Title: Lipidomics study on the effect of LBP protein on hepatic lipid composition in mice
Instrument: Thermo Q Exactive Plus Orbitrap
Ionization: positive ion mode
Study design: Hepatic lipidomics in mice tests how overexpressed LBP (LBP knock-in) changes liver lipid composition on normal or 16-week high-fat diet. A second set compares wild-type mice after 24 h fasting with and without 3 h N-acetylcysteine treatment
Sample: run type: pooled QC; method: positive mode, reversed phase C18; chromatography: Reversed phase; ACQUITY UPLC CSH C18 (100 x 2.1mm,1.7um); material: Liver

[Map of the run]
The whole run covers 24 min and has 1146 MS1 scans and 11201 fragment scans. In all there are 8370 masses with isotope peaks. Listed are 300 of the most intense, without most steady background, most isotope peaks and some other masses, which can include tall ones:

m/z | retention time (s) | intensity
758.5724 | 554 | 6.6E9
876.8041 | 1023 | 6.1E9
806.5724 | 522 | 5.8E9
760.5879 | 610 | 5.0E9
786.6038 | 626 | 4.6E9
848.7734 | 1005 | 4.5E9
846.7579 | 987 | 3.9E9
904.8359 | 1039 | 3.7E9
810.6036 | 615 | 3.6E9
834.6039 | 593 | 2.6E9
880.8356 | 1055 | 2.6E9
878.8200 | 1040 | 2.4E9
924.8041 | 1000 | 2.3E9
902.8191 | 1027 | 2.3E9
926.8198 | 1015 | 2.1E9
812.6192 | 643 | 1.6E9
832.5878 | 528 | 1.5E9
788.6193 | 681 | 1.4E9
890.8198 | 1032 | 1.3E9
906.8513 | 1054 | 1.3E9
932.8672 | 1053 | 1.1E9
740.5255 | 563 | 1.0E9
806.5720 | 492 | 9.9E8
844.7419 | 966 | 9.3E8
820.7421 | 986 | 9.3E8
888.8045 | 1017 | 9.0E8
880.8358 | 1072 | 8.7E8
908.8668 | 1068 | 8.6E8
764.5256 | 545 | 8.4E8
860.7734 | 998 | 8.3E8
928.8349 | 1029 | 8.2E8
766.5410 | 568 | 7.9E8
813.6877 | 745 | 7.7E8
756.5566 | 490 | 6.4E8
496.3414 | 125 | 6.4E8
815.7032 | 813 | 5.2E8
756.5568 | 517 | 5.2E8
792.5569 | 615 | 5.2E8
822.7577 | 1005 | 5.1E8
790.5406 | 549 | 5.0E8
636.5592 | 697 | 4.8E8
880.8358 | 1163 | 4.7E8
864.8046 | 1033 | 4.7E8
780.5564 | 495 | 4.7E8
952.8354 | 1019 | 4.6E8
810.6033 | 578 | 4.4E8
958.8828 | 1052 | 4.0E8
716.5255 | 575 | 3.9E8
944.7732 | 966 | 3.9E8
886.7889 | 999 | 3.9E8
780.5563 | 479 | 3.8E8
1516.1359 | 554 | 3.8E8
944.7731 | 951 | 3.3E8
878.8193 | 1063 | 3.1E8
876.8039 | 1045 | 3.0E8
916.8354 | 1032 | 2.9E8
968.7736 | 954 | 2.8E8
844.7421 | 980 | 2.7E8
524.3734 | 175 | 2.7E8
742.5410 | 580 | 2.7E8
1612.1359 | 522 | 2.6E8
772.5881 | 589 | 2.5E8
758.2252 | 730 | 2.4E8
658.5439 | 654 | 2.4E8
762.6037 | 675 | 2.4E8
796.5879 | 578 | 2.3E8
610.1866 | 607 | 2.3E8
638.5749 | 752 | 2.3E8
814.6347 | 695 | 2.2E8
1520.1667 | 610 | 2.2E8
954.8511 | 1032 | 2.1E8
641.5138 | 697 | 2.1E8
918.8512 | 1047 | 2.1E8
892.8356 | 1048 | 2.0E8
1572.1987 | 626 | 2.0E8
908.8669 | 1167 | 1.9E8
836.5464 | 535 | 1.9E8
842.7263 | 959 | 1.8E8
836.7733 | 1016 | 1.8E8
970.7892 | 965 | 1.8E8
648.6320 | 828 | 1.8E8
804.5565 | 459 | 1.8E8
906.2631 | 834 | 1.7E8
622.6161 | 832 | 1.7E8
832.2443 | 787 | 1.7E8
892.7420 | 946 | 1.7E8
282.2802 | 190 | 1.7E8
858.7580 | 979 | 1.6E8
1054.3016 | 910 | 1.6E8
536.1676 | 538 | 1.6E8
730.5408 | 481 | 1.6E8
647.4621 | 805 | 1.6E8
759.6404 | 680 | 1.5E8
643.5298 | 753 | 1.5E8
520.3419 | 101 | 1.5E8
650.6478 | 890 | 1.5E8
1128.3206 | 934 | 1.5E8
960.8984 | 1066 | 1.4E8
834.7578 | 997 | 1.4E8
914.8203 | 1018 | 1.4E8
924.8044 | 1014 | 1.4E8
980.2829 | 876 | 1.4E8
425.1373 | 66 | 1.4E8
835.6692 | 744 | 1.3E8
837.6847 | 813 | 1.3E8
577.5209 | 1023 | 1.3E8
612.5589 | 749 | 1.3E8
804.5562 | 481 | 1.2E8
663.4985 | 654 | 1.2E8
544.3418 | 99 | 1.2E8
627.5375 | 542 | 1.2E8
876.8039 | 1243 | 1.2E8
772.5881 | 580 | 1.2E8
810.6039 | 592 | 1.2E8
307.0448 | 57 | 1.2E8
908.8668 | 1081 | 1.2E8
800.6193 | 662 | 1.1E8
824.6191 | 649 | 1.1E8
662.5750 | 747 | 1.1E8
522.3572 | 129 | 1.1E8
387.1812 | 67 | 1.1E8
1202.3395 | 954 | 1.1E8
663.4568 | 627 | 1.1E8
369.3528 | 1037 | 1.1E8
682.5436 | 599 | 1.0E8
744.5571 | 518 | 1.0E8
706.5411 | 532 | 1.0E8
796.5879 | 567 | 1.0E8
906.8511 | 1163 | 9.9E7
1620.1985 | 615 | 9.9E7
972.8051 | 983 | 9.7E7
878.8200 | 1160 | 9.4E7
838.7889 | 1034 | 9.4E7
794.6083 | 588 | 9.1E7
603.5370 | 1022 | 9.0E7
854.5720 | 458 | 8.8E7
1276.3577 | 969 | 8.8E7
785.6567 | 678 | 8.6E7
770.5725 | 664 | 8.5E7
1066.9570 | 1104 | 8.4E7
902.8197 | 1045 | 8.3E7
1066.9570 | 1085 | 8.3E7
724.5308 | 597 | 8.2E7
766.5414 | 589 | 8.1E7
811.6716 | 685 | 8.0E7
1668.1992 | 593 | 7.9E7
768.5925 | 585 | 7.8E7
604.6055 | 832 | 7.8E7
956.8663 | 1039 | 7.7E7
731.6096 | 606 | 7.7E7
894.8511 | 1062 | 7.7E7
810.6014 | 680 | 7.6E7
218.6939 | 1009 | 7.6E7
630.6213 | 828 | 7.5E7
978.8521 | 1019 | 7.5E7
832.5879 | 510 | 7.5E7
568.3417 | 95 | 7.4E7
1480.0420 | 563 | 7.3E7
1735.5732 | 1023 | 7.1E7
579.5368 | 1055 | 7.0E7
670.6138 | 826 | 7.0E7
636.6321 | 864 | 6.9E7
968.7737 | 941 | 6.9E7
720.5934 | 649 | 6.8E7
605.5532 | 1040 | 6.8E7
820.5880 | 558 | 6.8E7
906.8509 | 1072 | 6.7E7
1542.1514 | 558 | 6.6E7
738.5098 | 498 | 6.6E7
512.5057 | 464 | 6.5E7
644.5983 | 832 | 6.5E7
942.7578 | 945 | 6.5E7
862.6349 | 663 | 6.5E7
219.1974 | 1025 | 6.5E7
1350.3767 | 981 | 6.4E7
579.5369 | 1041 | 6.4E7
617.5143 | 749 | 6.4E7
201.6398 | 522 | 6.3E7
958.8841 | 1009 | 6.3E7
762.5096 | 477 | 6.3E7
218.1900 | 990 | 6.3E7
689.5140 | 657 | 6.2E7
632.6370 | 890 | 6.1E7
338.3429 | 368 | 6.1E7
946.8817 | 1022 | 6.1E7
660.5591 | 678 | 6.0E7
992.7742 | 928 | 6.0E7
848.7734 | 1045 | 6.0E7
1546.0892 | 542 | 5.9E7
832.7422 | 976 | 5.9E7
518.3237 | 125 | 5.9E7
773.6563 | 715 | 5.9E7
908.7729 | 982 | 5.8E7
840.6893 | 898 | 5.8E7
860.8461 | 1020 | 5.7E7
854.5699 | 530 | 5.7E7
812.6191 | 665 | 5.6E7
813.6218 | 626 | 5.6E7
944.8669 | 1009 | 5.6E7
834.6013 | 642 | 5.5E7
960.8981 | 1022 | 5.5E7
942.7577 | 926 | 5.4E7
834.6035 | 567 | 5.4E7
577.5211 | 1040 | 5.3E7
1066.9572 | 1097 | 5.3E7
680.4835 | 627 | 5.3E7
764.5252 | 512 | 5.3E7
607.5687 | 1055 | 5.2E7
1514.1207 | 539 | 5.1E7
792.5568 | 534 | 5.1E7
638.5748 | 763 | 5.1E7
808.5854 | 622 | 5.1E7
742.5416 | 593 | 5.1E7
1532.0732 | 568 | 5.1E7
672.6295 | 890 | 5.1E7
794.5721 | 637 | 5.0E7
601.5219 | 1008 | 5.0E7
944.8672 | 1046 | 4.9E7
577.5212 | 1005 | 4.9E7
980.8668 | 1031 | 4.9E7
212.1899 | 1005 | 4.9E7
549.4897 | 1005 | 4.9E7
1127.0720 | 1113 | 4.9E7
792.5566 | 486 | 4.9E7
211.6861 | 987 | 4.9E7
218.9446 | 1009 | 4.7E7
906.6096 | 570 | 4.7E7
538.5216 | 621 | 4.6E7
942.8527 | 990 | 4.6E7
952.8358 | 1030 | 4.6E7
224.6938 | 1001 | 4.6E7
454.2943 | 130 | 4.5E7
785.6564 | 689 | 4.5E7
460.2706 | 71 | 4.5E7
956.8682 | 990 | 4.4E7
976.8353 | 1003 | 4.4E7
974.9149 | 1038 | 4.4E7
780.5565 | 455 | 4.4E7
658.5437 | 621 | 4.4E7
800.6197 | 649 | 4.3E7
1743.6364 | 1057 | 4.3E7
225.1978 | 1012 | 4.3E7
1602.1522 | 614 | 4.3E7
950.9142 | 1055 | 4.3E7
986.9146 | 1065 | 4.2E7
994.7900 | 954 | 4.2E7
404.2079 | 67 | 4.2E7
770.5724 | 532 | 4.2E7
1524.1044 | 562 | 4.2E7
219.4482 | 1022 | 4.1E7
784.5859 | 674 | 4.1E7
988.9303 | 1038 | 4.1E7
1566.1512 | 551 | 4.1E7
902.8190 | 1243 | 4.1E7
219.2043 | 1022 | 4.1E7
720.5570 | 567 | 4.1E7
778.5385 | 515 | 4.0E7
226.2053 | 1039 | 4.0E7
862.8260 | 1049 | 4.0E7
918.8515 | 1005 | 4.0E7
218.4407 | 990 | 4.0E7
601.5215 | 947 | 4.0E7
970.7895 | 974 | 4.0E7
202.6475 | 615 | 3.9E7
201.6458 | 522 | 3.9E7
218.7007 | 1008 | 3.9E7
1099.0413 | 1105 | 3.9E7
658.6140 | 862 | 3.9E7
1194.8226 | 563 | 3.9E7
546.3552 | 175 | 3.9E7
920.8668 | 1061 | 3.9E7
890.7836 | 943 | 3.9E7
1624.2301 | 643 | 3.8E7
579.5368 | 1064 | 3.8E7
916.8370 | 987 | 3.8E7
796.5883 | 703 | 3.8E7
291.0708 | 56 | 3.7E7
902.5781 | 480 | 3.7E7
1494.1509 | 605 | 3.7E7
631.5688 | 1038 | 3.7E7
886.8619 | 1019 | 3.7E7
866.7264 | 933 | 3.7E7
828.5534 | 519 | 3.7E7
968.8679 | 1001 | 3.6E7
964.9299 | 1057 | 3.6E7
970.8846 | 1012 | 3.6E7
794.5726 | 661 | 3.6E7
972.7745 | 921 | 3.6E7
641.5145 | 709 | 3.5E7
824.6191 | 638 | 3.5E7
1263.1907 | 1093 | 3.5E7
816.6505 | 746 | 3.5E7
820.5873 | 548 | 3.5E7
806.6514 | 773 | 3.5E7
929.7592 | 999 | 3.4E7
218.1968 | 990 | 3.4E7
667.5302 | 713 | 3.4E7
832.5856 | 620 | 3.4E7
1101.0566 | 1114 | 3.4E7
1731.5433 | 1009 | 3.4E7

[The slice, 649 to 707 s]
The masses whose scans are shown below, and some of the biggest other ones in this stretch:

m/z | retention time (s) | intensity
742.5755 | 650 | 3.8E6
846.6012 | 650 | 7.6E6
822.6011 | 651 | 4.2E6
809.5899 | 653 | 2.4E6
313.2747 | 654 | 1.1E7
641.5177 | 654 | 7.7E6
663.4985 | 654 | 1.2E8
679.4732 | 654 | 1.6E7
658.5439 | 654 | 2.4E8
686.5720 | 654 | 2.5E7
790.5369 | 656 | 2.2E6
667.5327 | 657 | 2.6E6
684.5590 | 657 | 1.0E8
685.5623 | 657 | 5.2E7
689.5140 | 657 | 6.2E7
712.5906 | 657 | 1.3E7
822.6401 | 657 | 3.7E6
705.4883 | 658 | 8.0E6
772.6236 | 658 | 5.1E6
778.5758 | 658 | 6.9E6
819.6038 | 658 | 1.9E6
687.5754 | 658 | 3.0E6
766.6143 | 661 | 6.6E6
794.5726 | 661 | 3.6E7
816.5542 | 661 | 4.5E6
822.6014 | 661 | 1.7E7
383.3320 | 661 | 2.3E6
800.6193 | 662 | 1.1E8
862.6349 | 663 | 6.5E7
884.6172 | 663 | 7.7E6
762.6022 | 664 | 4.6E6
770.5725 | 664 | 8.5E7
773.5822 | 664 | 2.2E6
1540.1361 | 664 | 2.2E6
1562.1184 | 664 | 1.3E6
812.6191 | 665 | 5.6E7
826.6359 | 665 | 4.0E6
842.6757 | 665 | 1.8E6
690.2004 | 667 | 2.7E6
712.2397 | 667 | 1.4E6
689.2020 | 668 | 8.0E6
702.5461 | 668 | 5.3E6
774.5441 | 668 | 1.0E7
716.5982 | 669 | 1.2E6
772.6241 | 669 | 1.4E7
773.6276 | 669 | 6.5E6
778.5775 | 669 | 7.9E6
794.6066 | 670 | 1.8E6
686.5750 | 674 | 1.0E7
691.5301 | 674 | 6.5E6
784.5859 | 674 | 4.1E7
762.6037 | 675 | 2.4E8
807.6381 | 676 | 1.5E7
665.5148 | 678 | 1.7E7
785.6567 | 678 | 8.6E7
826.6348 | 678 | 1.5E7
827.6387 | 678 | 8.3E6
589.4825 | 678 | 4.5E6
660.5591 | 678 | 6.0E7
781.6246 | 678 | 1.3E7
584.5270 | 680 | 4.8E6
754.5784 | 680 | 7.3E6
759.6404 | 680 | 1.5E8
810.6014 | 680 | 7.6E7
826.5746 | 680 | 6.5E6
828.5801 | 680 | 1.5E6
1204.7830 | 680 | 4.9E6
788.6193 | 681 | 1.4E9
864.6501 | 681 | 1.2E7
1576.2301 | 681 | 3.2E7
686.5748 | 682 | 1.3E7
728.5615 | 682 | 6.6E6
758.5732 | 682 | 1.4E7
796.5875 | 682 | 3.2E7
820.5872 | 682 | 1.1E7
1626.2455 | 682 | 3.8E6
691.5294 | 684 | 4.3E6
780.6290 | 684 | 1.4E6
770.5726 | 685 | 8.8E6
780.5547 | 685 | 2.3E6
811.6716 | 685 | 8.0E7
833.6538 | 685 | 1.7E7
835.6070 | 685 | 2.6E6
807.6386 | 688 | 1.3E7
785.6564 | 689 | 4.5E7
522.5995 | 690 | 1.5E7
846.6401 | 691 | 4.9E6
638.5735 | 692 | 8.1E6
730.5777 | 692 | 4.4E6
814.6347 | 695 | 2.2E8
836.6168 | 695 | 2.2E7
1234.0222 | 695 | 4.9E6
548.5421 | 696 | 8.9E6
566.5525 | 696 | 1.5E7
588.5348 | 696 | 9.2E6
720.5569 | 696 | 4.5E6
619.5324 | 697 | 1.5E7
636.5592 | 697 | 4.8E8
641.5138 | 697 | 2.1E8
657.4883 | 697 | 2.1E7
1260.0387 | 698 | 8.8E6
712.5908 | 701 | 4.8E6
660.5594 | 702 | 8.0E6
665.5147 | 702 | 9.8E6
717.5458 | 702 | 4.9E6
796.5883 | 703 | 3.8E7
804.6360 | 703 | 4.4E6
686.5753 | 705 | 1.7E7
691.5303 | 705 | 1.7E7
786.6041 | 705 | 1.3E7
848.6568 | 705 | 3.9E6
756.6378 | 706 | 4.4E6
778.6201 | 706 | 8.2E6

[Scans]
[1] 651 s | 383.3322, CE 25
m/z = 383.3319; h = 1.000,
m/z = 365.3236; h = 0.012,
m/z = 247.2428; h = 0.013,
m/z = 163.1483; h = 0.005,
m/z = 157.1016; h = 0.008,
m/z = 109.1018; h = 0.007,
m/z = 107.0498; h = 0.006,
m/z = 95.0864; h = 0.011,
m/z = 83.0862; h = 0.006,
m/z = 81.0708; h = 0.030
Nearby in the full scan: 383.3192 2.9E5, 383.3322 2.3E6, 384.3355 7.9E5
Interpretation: [M+H]+ of C27H42O; best candidate, uncertain: 3,5-cholestadien-7-one, CC(C)CCCC(C)C1CCC2C3C(=O)C=C4C=CCCC4(C)C3CCC12C. Likely class: Steroids and steroid derivatives.
Annotated peaks: m/z 81.0708 C6H9+; m/z 83.0862 C6H11+; m/z 95.0864 C7H11+; m/z 107.0498 C7H7O+; m/z 109.1018 C8H13+; m/z 157.1016 C12H13+; m/z 365.3236 C27H41+; m/z 383.3319 precursor
Ranked candidates: 3,5-cholestadien-7-one, CC(C)CCCC(C)C1CCC2C3C(=O)C=C4C=CCCC4(C)C3CCC12C as [M+H]+ 51%; CC(C)CCCC(C)C1CCC2C3=CC=C4CC(=O)CCC4(C)C3CCC21C as [M+H]+ 13%; 7-Oxocholesterol, CC(C)CCCC(C)C1CCC2C3C(=O)C=C4CC(O)CCC4(C)C3CCC12C as [M+H-H2O]+ 4%; CC(C)CCCC(C)C1CCC2C3C(C=O)=C4C=CCCC4(C)C3CCC12C as [M+H]+ 4%; other 28%

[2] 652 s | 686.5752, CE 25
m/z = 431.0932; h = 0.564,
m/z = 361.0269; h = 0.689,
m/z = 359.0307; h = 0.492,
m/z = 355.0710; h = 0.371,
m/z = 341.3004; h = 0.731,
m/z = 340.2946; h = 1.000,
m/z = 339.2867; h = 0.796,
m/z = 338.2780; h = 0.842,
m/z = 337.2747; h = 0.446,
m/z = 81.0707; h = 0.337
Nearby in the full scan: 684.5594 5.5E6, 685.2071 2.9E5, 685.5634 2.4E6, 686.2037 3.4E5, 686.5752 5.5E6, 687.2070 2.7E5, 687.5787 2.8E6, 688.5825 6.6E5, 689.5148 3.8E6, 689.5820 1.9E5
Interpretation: Ion formula C43H76NO5+; adduct and structure open. This scan alone may not settle the call.

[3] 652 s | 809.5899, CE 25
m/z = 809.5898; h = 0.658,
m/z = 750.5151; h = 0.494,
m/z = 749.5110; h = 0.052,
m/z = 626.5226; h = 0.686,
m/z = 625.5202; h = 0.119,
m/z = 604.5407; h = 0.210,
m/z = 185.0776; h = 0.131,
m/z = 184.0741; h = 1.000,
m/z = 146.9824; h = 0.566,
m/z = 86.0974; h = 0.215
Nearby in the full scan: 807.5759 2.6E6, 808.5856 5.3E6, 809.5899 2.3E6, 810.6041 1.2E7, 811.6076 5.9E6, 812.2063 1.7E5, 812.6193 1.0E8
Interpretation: Best ion formula, uncertain: C44H84NNaO8P+. Likely class: Glycerophospholipids. What was isolated is the M+1 isotope of that ion.

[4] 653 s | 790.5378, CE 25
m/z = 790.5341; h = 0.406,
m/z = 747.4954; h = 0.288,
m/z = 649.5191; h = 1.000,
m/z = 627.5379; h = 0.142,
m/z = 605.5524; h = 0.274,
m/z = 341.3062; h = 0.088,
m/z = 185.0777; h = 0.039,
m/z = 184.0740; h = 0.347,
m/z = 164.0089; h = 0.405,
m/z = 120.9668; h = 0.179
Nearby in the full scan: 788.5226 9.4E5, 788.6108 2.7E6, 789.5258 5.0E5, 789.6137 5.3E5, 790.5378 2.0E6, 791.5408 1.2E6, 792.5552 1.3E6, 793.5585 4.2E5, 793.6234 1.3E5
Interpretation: Best ion formula, uncertain: C43H78NNaO8P+. Likely class: Glycerophospholipids. This scan alone may not settle the call.
Annotated peaks: m/z 164.0089 C2H8NNaO4P+; m/z 341.3062 C21H41O3+; m/z 605.5524 C37H74NaO4+; m/z 649.5191 C41H70NaO4+; m/z 790.5341 precursor

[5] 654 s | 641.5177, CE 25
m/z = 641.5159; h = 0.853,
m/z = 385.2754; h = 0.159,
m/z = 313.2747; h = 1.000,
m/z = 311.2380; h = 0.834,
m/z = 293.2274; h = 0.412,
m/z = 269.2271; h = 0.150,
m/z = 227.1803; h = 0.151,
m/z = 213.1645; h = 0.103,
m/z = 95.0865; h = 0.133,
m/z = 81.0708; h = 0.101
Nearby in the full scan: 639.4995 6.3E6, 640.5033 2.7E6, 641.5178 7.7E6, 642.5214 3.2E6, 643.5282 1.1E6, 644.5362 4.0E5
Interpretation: Ion formula C41H69O5+; adduct and structure open.

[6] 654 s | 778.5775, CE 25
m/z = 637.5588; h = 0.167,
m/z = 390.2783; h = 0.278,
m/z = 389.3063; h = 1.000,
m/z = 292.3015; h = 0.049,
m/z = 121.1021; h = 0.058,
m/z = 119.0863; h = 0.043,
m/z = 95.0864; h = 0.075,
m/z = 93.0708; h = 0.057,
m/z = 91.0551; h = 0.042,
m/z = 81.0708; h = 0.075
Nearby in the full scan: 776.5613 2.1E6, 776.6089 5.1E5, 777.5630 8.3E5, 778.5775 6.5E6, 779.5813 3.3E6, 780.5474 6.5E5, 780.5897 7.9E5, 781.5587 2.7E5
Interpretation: Ion formula C45H81NO7P+; adduct and structure open.

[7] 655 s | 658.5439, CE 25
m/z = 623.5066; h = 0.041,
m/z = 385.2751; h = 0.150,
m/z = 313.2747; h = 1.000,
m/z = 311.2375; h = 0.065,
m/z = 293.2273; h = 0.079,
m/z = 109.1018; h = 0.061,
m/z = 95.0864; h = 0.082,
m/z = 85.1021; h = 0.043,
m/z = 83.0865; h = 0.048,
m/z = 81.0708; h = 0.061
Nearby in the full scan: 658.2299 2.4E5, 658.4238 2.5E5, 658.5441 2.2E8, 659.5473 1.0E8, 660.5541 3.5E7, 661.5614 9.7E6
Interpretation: Appears at about the same time as scan 5, and together they fit one molecule, C41H68O5, as [M+H]+ there and [M+NH4]+ here. [M+NH4]+ of DG 16:0_22:6, C41H68O5 (rule-based lipid annotation). Chain lengths come from the fragments; sn-positions and double-bond positions are open.
Annotated peaks: m/z 81.0708 C6H9+; m/z 83.0865 C6H11+; m/z 85.1021 C6H13+; m/z 95.0864 C7H11+; m/z 109.1018 C8H13+; m/z 385.2751 C25H37O3+; m/z 623.5066 C41H67O4+

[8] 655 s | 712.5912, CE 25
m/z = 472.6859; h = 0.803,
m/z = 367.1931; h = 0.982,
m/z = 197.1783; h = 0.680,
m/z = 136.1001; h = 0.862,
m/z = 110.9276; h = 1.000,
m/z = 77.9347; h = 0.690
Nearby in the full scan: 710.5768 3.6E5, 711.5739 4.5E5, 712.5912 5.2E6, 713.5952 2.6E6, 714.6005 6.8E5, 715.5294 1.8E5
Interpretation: Ion formula C45H78NO5+; adduct and structure open. This scan alone may not settle the call. Much of the strong signal is not assigned to this ion.

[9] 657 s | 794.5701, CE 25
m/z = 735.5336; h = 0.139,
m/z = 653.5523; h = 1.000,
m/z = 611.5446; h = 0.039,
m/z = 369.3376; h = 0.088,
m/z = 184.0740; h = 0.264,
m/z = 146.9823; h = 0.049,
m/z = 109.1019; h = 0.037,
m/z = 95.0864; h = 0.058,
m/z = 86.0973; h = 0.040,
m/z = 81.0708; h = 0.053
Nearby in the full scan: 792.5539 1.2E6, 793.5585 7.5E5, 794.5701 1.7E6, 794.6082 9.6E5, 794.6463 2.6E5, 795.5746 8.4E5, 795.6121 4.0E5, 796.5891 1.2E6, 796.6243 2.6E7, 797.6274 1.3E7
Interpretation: Ion formula C45H81NO8P+; adduct and structure open.

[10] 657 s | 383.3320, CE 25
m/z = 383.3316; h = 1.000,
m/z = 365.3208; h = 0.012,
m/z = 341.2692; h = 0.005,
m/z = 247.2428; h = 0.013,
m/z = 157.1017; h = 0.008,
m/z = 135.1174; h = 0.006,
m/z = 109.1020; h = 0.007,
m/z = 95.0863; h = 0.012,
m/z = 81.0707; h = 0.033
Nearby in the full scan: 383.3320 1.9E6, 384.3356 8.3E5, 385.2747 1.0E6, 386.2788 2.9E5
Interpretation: Small ions: 135.1174 C10H15+, 109.1020 C8H13+, 95.0863 C7H11+, 81.0707 C6H9+.

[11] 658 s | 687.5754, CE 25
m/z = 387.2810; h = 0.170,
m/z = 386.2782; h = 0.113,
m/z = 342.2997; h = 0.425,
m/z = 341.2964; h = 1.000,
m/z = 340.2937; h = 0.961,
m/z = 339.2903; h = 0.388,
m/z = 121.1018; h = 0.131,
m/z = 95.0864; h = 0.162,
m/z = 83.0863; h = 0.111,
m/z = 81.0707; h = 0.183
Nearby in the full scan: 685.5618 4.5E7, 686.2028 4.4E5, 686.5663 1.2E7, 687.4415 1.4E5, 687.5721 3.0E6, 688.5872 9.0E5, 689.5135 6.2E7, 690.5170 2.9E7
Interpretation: Ion formula C43H76NO5+; adduct and structure open. Likely class: Glycerolipids. What was isolated is the M+1 isotope of that ion.

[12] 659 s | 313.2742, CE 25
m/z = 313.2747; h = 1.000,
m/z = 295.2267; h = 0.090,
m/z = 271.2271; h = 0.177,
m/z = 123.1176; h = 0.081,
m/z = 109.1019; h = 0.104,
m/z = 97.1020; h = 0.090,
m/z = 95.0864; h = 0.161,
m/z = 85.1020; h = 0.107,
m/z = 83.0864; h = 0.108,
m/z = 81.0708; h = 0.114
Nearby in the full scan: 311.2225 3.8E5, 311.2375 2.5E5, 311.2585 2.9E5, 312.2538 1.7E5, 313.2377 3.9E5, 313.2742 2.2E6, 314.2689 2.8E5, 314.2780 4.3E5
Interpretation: Ion formula C19H37O3+; adduct and structure open. Possibly formed in the source.
Annotated peaks: m/z 81.0708 C6H9+; m/z 83.0864 C6H11+; m/z 85.1020 C6H13+; m/z 95.0864 C7H11+; m/z 97.1020 C7H13+; m/z 109.1019 C8H13+; m/z 123.1176 C9H15+; m/z 313.2747 precursor

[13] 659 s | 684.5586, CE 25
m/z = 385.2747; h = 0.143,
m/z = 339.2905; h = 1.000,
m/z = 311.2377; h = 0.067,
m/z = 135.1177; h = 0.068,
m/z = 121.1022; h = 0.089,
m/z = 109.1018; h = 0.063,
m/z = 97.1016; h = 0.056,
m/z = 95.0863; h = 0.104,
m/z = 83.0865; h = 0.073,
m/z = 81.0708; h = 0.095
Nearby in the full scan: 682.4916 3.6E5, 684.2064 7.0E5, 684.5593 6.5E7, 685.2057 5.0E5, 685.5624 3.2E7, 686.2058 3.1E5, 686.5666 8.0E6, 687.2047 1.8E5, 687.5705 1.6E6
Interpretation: Ion formula C43H74NO5+; adduct and structure open.

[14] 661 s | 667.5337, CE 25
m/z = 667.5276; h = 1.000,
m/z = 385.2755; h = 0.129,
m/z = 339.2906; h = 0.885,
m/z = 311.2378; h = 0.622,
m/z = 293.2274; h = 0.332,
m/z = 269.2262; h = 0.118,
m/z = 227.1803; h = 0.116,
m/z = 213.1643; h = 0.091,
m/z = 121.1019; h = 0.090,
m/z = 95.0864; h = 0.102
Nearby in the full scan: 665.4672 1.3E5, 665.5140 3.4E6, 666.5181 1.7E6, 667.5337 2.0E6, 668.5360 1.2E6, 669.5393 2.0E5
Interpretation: Appears at about the same time as scan 13, and the two masses fit one molecule, C43H70O5, as [M+NH4]+ there and [M+H]+ here. From this scan alone: Small ions: 121.1019 C9H13+, 95.0864 C7H11+.

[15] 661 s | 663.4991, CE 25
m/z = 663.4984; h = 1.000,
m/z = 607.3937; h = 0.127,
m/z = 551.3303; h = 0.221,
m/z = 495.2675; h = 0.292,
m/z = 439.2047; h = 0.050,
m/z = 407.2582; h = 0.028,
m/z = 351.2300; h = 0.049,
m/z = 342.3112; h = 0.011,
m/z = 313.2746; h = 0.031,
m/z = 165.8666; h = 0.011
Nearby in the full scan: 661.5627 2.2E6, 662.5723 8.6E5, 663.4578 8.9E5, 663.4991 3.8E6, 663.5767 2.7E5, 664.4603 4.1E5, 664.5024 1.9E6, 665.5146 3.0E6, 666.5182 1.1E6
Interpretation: Comes out with scan 7, and together they fit one molecule, C41H68O5, as [M+NH4]+ there and [M+Na]+ here. The ion is then C41H68NaO5+.

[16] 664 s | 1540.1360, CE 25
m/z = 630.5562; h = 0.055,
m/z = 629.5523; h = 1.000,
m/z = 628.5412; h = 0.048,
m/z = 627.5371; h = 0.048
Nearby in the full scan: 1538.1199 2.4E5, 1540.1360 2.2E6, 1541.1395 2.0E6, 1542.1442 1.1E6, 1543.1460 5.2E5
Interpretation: Best ion formula, uncertain: C86H161N2O16P2+. This ion alone may not settle the call. Much of the strong signal is not assigned to this ion.

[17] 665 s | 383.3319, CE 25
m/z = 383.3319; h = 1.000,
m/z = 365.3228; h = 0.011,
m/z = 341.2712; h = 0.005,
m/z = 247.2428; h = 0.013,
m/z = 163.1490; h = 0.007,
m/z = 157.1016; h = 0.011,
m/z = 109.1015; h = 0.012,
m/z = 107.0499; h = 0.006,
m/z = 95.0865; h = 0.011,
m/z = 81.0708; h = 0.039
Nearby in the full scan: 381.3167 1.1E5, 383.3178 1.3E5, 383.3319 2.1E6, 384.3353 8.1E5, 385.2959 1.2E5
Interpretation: [M+H]+ of C27H42O; best candidate, uncertain: 3,5-cholestadien-7-one, CC(C)CCCC(C)C1CCC2C3C(=O)C=C4C=CCCC4(C)C3CCC12C. Likely class: Steroids and steroid derivatives.
Annotated peaks: m/z 81.0708 C6H9+; m/z 95.0865 C7H11+; m/z 107.0499 C7H7O+; m/z 109.1015 C8H13+; m/z 157.1016 C12H13+; m/z 163.1490 C12H19+; m/z 365.3228 C27H41+; m/z 383.3319 precursor
Ranked candidates: 3,5-cholestadien-7-one, CC(C)CCCC(C)C1CCC2C3C(=O)C=C4C=CCCC4(C)C3CCC12C as [M+H]+ 51%; CC(C)CCCC(C)C1CCC2C3=CC=C4CC(=O)CCC4(C)C3CCC21C as [M+H]+ 13%; 7-Oxocholesterol, CC(C)CCCC(C)C1CCC2C3C(=O)C=C4CC(O)CCC4(C)C3CCC12C as [M+H-H2O]+ 4%; CC(C)CCCC(C)C1CCC2C3C(C=O)=C4C=CCCC4(C)C3CCC12C as [M+H]+ 4%; other 28%

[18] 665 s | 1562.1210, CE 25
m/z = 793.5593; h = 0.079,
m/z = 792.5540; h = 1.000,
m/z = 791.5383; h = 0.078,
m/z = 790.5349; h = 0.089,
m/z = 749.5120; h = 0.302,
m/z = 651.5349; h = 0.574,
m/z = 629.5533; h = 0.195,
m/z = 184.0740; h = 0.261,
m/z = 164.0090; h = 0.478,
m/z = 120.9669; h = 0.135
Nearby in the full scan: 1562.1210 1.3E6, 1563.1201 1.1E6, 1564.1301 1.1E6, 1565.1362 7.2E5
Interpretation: Ion formula C86H160N2NaO16P2+; adduct and structure open. This ion alone may not settle the call. Much of the strong signal is not assigned to this ion.

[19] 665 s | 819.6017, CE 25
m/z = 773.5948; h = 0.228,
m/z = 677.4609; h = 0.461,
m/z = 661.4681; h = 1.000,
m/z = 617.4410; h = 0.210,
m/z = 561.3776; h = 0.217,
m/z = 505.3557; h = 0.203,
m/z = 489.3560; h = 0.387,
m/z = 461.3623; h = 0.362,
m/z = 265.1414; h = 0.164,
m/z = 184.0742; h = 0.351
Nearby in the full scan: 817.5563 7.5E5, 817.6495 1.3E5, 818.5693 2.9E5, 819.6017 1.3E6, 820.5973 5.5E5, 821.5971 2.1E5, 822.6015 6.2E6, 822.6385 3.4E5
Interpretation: Best ion formula, uncertain: C47H84N2O7P+. This ion alone may not settle the call.

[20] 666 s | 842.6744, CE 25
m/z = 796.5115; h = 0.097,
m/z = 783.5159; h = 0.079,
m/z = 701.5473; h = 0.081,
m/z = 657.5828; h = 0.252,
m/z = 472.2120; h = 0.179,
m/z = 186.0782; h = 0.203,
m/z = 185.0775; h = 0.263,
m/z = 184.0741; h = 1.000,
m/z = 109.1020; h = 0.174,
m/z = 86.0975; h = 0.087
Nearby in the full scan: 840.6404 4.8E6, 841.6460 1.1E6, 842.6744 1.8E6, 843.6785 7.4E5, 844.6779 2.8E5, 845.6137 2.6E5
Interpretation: Small ions: 109.1020 C8H13+, 86.0975 C5H12N+.

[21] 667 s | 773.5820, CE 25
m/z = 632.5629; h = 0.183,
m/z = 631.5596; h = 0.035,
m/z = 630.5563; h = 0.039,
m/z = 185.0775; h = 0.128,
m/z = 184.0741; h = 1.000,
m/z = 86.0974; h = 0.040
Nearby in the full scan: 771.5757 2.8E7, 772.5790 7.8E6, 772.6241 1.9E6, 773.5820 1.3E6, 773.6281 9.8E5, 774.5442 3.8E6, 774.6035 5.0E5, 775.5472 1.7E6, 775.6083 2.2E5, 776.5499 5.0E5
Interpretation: Best ion formula, uncertain: C42H82N2O8P+. This ion alone may not settle the call.
Annotated peaks: m/z 184.0741 C5H15NO4P+

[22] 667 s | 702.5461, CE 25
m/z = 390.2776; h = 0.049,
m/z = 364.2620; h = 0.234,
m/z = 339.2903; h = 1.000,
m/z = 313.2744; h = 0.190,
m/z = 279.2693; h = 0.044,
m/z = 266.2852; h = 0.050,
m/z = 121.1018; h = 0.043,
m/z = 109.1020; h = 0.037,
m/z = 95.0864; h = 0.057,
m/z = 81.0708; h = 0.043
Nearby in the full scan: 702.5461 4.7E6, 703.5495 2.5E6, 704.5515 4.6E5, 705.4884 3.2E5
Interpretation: Ion formula C39H77NO7P+; adduct and structure open.

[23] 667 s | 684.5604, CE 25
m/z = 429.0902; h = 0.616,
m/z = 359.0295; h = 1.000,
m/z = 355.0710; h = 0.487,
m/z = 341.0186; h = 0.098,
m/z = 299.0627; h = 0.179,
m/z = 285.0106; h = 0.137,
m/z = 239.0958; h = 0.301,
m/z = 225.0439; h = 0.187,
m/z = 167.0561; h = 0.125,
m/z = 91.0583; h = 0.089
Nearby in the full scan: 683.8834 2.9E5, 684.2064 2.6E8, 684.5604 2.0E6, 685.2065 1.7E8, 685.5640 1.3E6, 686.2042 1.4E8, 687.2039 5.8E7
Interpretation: Likely siloxane background ion. The spectrum may be mixed.

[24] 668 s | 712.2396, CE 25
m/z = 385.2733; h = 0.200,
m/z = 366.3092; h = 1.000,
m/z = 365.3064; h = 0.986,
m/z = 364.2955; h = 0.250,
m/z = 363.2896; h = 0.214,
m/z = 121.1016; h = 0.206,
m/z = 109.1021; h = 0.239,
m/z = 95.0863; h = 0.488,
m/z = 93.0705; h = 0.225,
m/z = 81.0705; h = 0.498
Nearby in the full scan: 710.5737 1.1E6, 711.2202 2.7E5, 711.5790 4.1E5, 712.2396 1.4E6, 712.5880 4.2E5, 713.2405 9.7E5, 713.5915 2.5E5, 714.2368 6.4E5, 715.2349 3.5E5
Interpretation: Small ions: 121.1016 C9H13+, 109.1021 C8H13+, 95.0863 C7H11+, 93.0705 C7H9+, 81.0705 C6H9+.

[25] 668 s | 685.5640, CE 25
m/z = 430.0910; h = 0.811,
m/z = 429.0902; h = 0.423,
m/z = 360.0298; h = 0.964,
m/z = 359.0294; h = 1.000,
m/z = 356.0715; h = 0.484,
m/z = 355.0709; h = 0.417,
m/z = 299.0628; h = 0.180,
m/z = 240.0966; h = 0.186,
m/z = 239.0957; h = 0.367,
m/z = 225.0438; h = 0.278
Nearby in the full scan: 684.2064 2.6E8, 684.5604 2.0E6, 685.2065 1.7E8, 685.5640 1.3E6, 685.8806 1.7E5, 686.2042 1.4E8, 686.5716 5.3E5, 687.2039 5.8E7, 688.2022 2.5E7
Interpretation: Likely siloxane background ion. The spectrum may be mixed.

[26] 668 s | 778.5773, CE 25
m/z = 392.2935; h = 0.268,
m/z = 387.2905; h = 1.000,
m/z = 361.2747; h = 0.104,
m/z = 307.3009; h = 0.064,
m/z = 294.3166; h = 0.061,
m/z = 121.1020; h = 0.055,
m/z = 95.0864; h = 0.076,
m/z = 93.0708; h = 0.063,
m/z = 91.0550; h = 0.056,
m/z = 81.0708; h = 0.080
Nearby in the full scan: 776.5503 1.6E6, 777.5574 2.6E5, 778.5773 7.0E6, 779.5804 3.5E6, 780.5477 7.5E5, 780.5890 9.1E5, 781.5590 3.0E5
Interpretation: Ion formula C45H81NO7P+; adduct and structure open.

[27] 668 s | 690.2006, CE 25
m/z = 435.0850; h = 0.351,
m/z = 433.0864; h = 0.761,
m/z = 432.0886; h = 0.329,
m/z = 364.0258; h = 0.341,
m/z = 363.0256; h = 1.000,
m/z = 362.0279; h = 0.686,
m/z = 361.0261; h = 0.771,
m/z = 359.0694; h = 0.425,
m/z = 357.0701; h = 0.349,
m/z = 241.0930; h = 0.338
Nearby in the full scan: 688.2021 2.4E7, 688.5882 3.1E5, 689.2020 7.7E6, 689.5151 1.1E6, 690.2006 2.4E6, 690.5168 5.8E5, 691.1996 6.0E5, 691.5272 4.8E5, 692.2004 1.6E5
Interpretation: Unassigned.

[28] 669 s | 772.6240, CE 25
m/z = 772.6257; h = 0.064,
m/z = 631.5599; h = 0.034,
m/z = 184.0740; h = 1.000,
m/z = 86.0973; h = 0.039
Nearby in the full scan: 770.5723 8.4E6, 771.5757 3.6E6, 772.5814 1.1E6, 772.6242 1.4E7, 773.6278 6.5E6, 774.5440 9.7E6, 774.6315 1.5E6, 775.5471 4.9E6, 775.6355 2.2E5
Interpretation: [M+H]+ of PC O-36:2, C44H86NO7P.
Annotated peaks: m/z 184.0740 C5H15NO4P+; m/z 772.6257 precursor

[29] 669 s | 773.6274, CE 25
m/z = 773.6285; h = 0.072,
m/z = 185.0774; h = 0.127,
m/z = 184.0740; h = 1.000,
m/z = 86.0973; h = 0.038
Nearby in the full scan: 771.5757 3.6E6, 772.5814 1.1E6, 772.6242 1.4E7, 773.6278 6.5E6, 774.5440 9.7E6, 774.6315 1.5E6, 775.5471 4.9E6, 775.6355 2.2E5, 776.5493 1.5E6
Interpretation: [M+H]+ of PC O-36:2, C44H86NO7P. What was isolated is the M+1 isotope of that ion.

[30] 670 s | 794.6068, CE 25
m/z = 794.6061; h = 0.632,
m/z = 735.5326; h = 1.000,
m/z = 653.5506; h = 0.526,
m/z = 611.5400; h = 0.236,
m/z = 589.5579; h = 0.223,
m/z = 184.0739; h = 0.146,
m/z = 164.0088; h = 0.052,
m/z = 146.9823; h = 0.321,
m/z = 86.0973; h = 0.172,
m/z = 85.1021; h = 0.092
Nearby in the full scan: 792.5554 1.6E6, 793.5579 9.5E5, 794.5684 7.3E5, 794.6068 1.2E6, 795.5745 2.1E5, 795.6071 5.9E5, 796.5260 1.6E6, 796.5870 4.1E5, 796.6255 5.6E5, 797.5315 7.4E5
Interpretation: Elutes with scan 28, and the two masses fit one molecule, C44H86NO7P, as [M+H]+ there and [M+Na]+ here. The ion is then C44H86NNaO7P+.
Annotated peaks: m/z 85.1021 C6H13+; m/z 86.0973 C5H12N+; m/z 146.9823 C2H5NaO4P+; m/z 164.0088 C2H8NNaO4P+; m/z 611.5400 C39H72NaO3+; m/z 735.5326 C41H77NaO7P+; m/z 794.6061 precursor

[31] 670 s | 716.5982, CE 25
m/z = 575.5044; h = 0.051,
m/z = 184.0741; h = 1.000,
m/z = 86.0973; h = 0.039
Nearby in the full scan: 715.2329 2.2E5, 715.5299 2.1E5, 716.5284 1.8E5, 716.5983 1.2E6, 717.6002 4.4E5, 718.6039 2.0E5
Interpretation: Probably PC O-33:0, C41H84NO7P, as [M+H-H2O]+.
Annotated peaks: m/z 184.0741 C5H15NO4P+

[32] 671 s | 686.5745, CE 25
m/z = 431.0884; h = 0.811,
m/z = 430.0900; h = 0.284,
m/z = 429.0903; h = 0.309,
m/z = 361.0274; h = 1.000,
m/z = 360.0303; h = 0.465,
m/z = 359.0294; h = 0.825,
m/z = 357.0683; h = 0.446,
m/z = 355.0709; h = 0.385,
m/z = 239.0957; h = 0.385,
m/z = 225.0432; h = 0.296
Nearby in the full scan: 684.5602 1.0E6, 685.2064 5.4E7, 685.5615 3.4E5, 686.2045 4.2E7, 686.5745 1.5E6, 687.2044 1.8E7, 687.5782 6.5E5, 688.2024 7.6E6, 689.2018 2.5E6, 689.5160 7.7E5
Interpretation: Ion formula C43H76NO5+; adduct and structure open. This scan alone may not settle the call. The spectrum may be mixed.

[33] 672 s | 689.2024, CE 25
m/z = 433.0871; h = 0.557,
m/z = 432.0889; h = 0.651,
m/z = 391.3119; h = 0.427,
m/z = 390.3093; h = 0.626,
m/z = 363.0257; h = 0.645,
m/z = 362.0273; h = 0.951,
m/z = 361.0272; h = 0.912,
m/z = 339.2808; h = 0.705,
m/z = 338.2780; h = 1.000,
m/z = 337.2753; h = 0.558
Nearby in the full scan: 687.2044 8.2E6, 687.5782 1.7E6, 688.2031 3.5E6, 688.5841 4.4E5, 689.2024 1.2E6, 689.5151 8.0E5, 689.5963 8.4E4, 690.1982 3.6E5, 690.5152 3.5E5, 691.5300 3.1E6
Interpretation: No annotation.

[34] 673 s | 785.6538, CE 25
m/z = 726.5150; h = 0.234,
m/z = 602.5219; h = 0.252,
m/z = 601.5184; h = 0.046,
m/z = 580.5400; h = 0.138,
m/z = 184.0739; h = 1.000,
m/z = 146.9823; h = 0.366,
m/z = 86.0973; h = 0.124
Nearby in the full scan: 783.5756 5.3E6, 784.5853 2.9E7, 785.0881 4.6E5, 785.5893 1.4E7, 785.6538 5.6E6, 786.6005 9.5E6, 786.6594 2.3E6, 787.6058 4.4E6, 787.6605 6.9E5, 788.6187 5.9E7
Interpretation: [M+H]+ of SM 40:2;O2, C45H89N2O6P.
Annotated peaks: m/z 86.0973 C5H12N+; m/z 184.0739 C5H15NO4P+

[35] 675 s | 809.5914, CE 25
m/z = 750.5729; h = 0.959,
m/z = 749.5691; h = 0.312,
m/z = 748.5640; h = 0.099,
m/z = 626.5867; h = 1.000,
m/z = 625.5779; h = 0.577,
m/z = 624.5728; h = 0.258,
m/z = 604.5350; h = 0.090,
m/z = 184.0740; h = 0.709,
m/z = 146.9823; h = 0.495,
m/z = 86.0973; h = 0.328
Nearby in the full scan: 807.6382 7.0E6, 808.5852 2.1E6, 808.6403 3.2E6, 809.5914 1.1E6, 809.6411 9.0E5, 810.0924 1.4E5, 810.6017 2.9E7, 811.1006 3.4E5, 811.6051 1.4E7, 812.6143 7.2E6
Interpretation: A weak lead: PC 36:2, C44H84NO8P, [M+Na]+. What was isolated is the M+1 isotope of that ion.

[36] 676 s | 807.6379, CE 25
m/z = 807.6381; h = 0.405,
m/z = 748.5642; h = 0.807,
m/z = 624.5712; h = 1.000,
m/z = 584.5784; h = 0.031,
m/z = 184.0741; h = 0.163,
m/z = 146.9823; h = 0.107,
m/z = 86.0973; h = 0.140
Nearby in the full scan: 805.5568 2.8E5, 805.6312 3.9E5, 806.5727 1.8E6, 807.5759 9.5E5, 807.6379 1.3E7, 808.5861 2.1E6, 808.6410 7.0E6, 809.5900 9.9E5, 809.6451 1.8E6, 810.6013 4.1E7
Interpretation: Comes out with scan 34, and the two masses fit one molecule, C45H89N2O6P, as [M+H]+ there and [M+Na]+ here. That would make the ion C45H89N2NaO6P+.
Annotated peaks: m/z 86.0973 C5H12N+; m/z 146.9823 C2H5NaO4P+; m/z 748.5642 C42H80NNaO6P+; m/z 807.6381 precursor

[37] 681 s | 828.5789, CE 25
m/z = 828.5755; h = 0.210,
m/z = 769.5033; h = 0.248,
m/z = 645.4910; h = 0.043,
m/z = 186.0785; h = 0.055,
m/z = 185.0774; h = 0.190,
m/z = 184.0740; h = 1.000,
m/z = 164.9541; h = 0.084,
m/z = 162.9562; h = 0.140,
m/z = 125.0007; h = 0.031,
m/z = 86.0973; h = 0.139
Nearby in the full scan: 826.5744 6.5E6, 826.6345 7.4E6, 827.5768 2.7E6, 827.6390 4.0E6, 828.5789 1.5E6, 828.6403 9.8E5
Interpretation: Best ion formula, uncertain: C43H84NNaO10P+. This ion alone may not settle the call.
Annotated peaks: m/z 86.0973 C5H12N+; m/z 769.5033 C40H75NaO10P+; m/z 828.5755 precursor

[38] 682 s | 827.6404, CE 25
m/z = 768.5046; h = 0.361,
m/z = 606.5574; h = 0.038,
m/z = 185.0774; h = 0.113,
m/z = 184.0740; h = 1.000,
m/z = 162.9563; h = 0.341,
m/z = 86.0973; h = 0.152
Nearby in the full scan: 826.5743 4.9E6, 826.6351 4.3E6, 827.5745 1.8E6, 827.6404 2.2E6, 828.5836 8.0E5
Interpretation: Best ion formula, uncertain: C47H89NO8P+.

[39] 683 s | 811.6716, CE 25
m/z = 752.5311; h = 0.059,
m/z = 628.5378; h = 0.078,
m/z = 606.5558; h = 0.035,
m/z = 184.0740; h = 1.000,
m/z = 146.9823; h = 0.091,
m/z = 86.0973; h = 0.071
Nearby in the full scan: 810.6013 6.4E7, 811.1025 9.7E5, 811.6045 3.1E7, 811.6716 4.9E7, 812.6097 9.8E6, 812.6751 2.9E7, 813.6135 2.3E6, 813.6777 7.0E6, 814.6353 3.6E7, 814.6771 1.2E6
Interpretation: [M+H]+ of SM 42:3;O2, C47H91N2O6P.
Annotated peaks: m/z 86.0973 C5H12N+; m/z 184.0740 C5H15NO4P+

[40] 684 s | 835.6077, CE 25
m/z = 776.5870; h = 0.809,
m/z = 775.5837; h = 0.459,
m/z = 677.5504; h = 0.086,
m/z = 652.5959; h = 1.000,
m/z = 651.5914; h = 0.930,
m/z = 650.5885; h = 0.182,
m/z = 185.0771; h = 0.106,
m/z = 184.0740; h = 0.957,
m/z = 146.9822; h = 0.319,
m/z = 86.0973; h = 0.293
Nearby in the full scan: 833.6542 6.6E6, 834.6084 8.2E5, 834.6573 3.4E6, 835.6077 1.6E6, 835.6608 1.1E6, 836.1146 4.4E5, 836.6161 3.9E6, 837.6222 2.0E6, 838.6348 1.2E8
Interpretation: Probably PC 40:6, C48H84NO8P, as [M+H]+. What was isolated is the M+1 isotope of that ion.

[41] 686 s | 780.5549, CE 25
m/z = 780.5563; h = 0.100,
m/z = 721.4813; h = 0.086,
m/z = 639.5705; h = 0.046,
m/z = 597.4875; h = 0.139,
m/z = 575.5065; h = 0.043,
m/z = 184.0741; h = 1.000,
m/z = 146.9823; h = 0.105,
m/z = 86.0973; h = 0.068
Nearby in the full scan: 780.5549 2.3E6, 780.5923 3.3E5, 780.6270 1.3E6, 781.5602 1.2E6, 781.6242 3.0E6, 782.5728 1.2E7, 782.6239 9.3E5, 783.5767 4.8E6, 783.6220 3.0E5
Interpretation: Best ion formula, uncertain: C42H80NNaO8P+. Likely class: Glycerophospholipids.
Annotated peaks: m/z 86.0973 C5H12N+; m/z 146.9823 C2H5NaO4P+; m/z 721.4813 C39H71NaO8P+; m/z 780.5563 precursor

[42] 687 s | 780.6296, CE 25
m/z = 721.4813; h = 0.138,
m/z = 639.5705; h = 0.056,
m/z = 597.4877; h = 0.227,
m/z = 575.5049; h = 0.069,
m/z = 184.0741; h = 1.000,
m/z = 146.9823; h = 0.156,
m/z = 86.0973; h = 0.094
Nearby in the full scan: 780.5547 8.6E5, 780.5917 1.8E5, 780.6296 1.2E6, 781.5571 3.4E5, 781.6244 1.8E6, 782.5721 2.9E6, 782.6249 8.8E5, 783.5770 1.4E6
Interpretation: A weak lead: PC O-38:3, C46H88NO7P, [M+H-H2O]+. This ion alone may not settle the call.
Annotated peaks: m/z 86.0973 C5H12N+; m/z 184.0741 C5H15NO4P+

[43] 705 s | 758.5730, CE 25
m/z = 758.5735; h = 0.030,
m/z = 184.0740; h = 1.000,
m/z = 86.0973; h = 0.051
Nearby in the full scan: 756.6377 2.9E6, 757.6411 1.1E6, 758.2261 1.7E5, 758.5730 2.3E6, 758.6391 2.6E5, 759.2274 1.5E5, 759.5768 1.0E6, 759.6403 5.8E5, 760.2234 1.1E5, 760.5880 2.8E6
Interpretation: [M+H]+ of PC 34:2, C42H80NO8P (rule-based lipid annotation).
Annotated peaks: m/z 86.0973 C5H12N+; m/z 184.0740 C5H15NO4P+; m/z 758.5735 precursor

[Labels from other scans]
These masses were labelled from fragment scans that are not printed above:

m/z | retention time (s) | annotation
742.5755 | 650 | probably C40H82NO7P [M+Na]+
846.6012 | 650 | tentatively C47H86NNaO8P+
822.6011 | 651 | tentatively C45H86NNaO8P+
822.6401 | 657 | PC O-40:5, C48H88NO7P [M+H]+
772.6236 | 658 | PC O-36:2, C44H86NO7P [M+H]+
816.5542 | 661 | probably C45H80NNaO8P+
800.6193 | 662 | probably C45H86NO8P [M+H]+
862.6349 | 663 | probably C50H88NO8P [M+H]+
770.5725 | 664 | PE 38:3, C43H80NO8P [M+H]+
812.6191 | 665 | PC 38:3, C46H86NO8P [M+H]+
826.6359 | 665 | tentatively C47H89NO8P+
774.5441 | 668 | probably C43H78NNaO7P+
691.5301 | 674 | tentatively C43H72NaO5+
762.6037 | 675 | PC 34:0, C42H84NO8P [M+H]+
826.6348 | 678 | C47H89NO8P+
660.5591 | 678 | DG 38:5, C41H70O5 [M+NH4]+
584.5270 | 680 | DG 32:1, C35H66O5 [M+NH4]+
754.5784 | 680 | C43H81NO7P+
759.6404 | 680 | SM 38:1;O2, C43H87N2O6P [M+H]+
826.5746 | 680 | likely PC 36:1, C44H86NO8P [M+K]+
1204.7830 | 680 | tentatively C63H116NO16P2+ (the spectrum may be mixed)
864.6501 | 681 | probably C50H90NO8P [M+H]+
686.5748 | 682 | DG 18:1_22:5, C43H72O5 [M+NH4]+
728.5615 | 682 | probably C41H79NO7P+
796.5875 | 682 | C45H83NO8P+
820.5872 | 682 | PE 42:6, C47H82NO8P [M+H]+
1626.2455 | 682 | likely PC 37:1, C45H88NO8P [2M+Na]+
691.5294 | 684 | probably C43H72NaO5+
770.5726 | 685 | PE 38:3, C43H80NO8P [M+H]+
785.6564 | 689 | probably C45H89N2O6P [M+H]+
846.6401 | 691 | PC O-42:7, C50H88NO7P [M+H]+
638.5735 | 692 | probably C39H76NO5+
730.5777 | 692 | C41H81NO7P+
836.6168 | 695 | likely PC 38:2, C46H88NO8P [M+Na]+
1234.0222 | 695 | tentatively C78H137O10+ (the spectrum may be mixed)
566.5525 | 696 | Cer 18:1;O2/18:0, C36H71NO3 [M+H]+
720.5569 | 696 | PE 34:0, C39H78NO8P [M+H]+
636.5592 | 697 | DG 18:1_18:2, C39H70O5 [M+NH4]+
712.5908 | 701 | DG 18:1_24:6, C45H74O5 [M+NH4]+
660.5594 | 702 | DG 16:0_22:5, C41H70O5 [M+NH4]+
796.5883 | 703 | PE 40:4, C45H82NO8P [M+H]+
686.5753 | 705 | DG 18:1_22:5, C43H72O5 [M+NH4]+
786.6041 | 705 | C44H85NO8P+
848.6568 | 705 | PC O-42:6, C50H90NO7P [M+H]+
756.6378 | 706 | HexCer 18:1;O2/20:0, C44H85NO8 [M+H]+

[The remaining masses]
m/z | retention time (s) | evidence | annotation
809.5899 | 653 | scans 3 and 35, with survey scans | probably an isotope peak of 808.5855
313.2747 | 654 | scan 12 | C19H37O3+
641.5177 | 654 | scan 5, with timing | probably [M+H]+ of the molecule that gives 658.5439 (DG 16:0_22:6)
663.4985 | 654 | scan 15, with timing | probably [M+Na]+ of the molecule that gives 658.5439 (DG 16:0_22:6)
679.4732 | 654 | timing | probably [M+K]+ of the molecule that gives 658.5439 (DG 16:0_22:6)
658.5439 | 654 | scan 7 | DG 16:0_22:6, C41H68O5 [M+NH4]+
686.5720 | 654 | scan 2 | probably C43H76NO5+
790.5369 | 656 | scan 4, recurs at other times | tentatively C43H78NNaO8P+ (perhaps background, or a peak's tail)
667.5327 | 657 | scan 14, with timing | probably [M+H]+ of the molecule that gives 684.5590 (C43H70O5)
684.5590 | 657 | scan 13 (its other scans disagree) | probably C43H74NO5+, which with 667.5327, 689.5140 and 705.4883 fits [M+NH4]+ of C43H70O5
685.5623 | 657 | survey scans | probably an isotope peak of 684.5590
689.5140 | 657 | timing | probably [M+Na]+ of the molecule that gives 684.5590 (C43H70O5)
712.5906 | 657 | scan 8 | probably C45H78NO5+ (the spectrum may be mixed)
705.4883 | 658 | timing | probably [M+K]+ of the molecule that gives 684.5590 (C43H70O5)
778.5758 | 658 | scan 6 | probably C45H81NO7P+
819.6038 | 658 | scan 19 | tentatively C47H84N2O7P+
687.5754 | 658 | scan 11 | perhaps an isotope peak of C43H76NO5+
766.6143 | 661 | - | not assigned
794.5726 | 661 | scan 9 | probably C45H81NO8P+
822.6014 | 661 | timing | probably [M+Na]+ of the molecule that gives 800.6193 (C45H86NO8P)
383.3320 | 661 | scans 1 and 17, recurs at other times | tentatively 3,5-cholestadien-7-one, C27H42O [M+H]+ (perhaps background, or a peak's tail)
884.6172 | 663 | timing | probably [M+Na]+ of the molecule that gives 862.6349 (C50H88NO8P)
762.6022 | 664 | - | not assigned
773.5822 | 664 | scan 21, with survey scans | probably an isotope peak of 770.5725, and not the ion that its scan alone suggests
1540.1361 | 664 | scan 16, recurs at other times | tentatively C86H161N2O16P2+ (the spectrum may be mixed) (perhaps background, or a peak's tail)
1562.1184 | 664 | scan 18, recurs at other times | probably C86H160N2NaO16P2+ (the spectrum may be mixed) (perhaps background, or a peak's tail)
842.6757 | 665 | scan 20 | not assigned
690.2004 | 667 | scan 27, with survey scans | probably an isotope peak of 688.2022
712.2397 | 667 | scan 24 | not assigned
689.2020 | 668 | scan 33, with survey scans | probably an isotope peak of 688.2022
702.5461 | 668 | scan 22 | probably C39H77NO7P+
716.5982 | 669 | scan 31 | likely PC O-33:0, C41H84NO7P [M+H-H2O]+
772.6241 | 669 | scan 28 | PC O-36:2, C44H86NO7P [M+H]+
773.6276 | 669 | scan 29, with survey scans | probably an isotope peak of 772.6241
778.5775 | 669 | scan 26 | probably C45H81NO7P+
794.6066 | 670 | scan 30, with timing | probably [M+Na]+ of the molecule that gives 772.6241 (PC O-36:2)
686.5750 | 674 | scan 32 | probably C43H76NO5+ (the spectrum may be mixed)
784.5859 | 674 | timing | probably [M+Na]+ of the molecule that gives 762.6037 (PC 34:0)
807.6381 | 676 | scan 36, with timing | probably [M+Na]+ of the molecule that gives 785.6567 (SM 40:2;O2)
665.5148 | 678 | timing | probably [M+Na]+ of the molecule that gives 660.5591 (DG 38:5)
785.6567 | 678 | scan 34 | SM 40:2;O2, C45H89N2O6P [M+H]+
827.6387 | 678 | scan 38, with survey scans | probably an isotope peak of 826.6348
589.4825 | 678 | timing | probably [M+Na]+ of the molecule that gives 584.5270 (DG 32:1)
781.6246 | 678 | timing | probably [M+Na]+ of the molecule that gives 759.6404 (SM 38:1;O2)
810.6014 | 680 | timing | probably [M+Na]+ of the molecule that gives 826.5746 (likely PC 36:1)
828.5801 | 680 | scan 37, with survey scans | probably an isotope peak of 826.5746, and not the ion that its scan alone suggests
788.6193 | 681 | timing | probably [M+H]+ of the molecule that gives 826.5746 (likely PC 36:1)
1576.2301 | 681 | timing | probably [2M+H]+ of the molecule that gives 826.5746 (likely PC 36:1)
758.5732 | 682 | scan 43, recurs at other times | PC 34:2, C42H80NO8P [M+H]+ (perhaps background, or a peak's tail)
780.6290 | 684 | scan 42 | tentatively PC O-38:3, C46H88NO7P [M+H-H2O]+
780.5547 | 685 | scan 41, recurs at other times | tentatively C42H80NNaO8P+ (perhaps background, or a peak's tail)
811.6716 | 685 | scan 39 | SM 42:3;O2, C47H91N2O6P [M+H]+
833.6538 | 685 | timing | probably [M+Na]+ of the molecule that gives 811.6716 (SM 42:3;O2)
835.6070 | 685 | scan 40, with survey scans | probably an isotope peak of 834.6036
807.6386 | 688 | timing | probably [M+Na]+ of the molecule that gives 785.6564 (C45H89N2O6P)
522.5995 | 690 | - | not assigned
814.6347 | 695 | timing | probably [M+H]+ of the molecule that gives 836.6168 (likely PC 38:2)
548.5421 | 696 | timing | probably [M+H-H2O]+ of the molecule that gives 566.5525 (Cer 18:1;O2/18:0)
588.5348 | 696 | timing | probably [M+Na]+ of the molecule that gives 566.5525 (Cer 18:1;O2/18:0)
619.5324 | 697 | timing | probably [M+H]+ of the molecule that gives 636.5592 (DG 18:1_18:2)
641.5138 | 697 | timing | probably [M+Na]+ of the molecule that gives 636.5592 (DG 18:1_18:2)
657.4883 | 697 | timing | probably [M+K]+ of the molecule that gives 636.5592 (DG 18:1_18:2)
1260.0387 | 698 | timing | probably [2M+Na]+ of the molecule that gives 636.5592 (DG 18:1_18:2)
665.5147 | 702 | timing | probably [M+Na]+ of the molecule that gives 660.5594 (DG 16:0_22:5)
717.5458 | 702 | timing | probably [M+Na]+ of the molecule that gives 712.5908 (DG 18:1_24:6)
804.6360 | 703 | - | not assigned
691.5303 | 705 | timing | probably [M+Na]+ of the molecule that gives 686.5753 (DG 18:1_22:5)
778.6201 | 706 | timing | probably [M+Na]+ of the molecule that gives 756.6378 (HexCer 18:1;O2/20:0)

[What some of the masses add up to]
- At 654 s, 4 masses probably come from one molecule, DG 16:0_22:6 (C41H68O5): 658.5439 [M+NH4]+, 641.5177 [M+H]+, 663.4985 [M+Na]+ and 679.4732 [M+K]+.
- At 657 s, 4 masses probably come from one molecule, C43H70O5: 684.5590 [M+NH4]+, 667.5327 [M+H]+, 689.5140 [M+Na]+ and 705.4883 [M+K]+.
- At 662 s, 2 masses probably come from one molecule, C45H86NO8P: 800.6193 [M+H]+ and 822.6014 [M+Na]+.
- At 663 s, 2 masses probably come from one molecule, C50H88NO8P: 862.6349 [M+H]+ and 884.6172 [M+Na]+.
- At 669 s, 2 masses probably come from one molecule, PC O-36:2 (C44H86NO7P): 772.6241 [M+H]+ and 794.6066 [M+Na]+.
- At 675 s, 2 masses probably come from one molecule, PC 34:0 (C42H84NO8P): 762.6037 [M+H]+ and 784.5859 [M+Na]+.
- At 678 s, 2 masses probably come from one molecule, SM 40:2;O2 (C45H89N2O6P): 785.6567 [M+H]+ and 807.6381 [M+Na]+.
- At 678 s, 2 masses probably come from one molecule, DG 38:5 (C41H70O5): 660.5591 [M+NH4]+ and 665.5148 [M+Na]+.
- At 680 s, 2 masses probably come from one molecule, SM 38:1;O2 (C43H87N2O6P): 759.6404 [M+H]+ and 781.6246 [M+Na]+.
- At 680 s, 4 masses probably come from one molecule, likely PC 36:1 (C44H86NO8P): 826.5746 [M+K]+, 788.6193 [M+H]+, 810.6014 [M+Na]+ and 1576.2301 [2M+H]+.
- At 680 s, 2 masses probably come from one molecule, DG 32:1 (C35H66O5): 584.5270 [M+NH4]+ and 589.4825 [M+Na]+.
- At 685 s, 2 masses probably come from one molecule, SM 42:3;O2 (C47H91N2O6P): 811.6716 [M+H]+ and 833.6538 [M+Na]+.
- At 689 s, 2 masses probably come from one molecule, C45H89N2O6P: 785.6564 [M+H]+ and 807.6386 [M+Na]+.
- At 695 s, 2 masses probably come from one molecule, likely PC 38:2 (C46H88NO8P): 836.6168 [M+Na]+ and 814.6347 [M+H]+.
- At 696 s, 3 masses probably come from one molecule, Cer 18:1;O2/18:0 (C36H71NO3): 566.5525 [M+H]+, 588.5348 [M+Na]+ and 548.5421 [M+H-H2O]+.
- At 697 s, 5 masses probably come from one molecule, DG 18:1_18:2 (C39H70O5): 636.5592 [M+NH4]+, 619.5324 [M+H]+, 641.5138 [M+Na]+, 657.4883 [M+K]+ and 1260.0387 [2M+Na]+.
- At 701 s, 2 masses probably come from one molecule, DG 18:1_24:6 (C45H74O5): 712.5908 [M+NH4]+ and 717.5458 [M+Na]+.
- At 702 s, 2 masses probably come from one molecule, DG 16:0_22:5 (C41H70O5): 660.5594 [M+NH4]+ and 665.5147 [M+Na]+.
- At 705 s, 2 masses probably come from one molecule, DG 18:1_22:5 (C43H72O5): 686.5753 [M+NH4]+ and 691.5303 [M+Na]+.
- At 706 s, 2 masses probably come from one molecule, HexCer 18:1;O2/20:0 (C44H85NO8): 756.6378 [M+H]+ and 778.6201 [M+Na]+.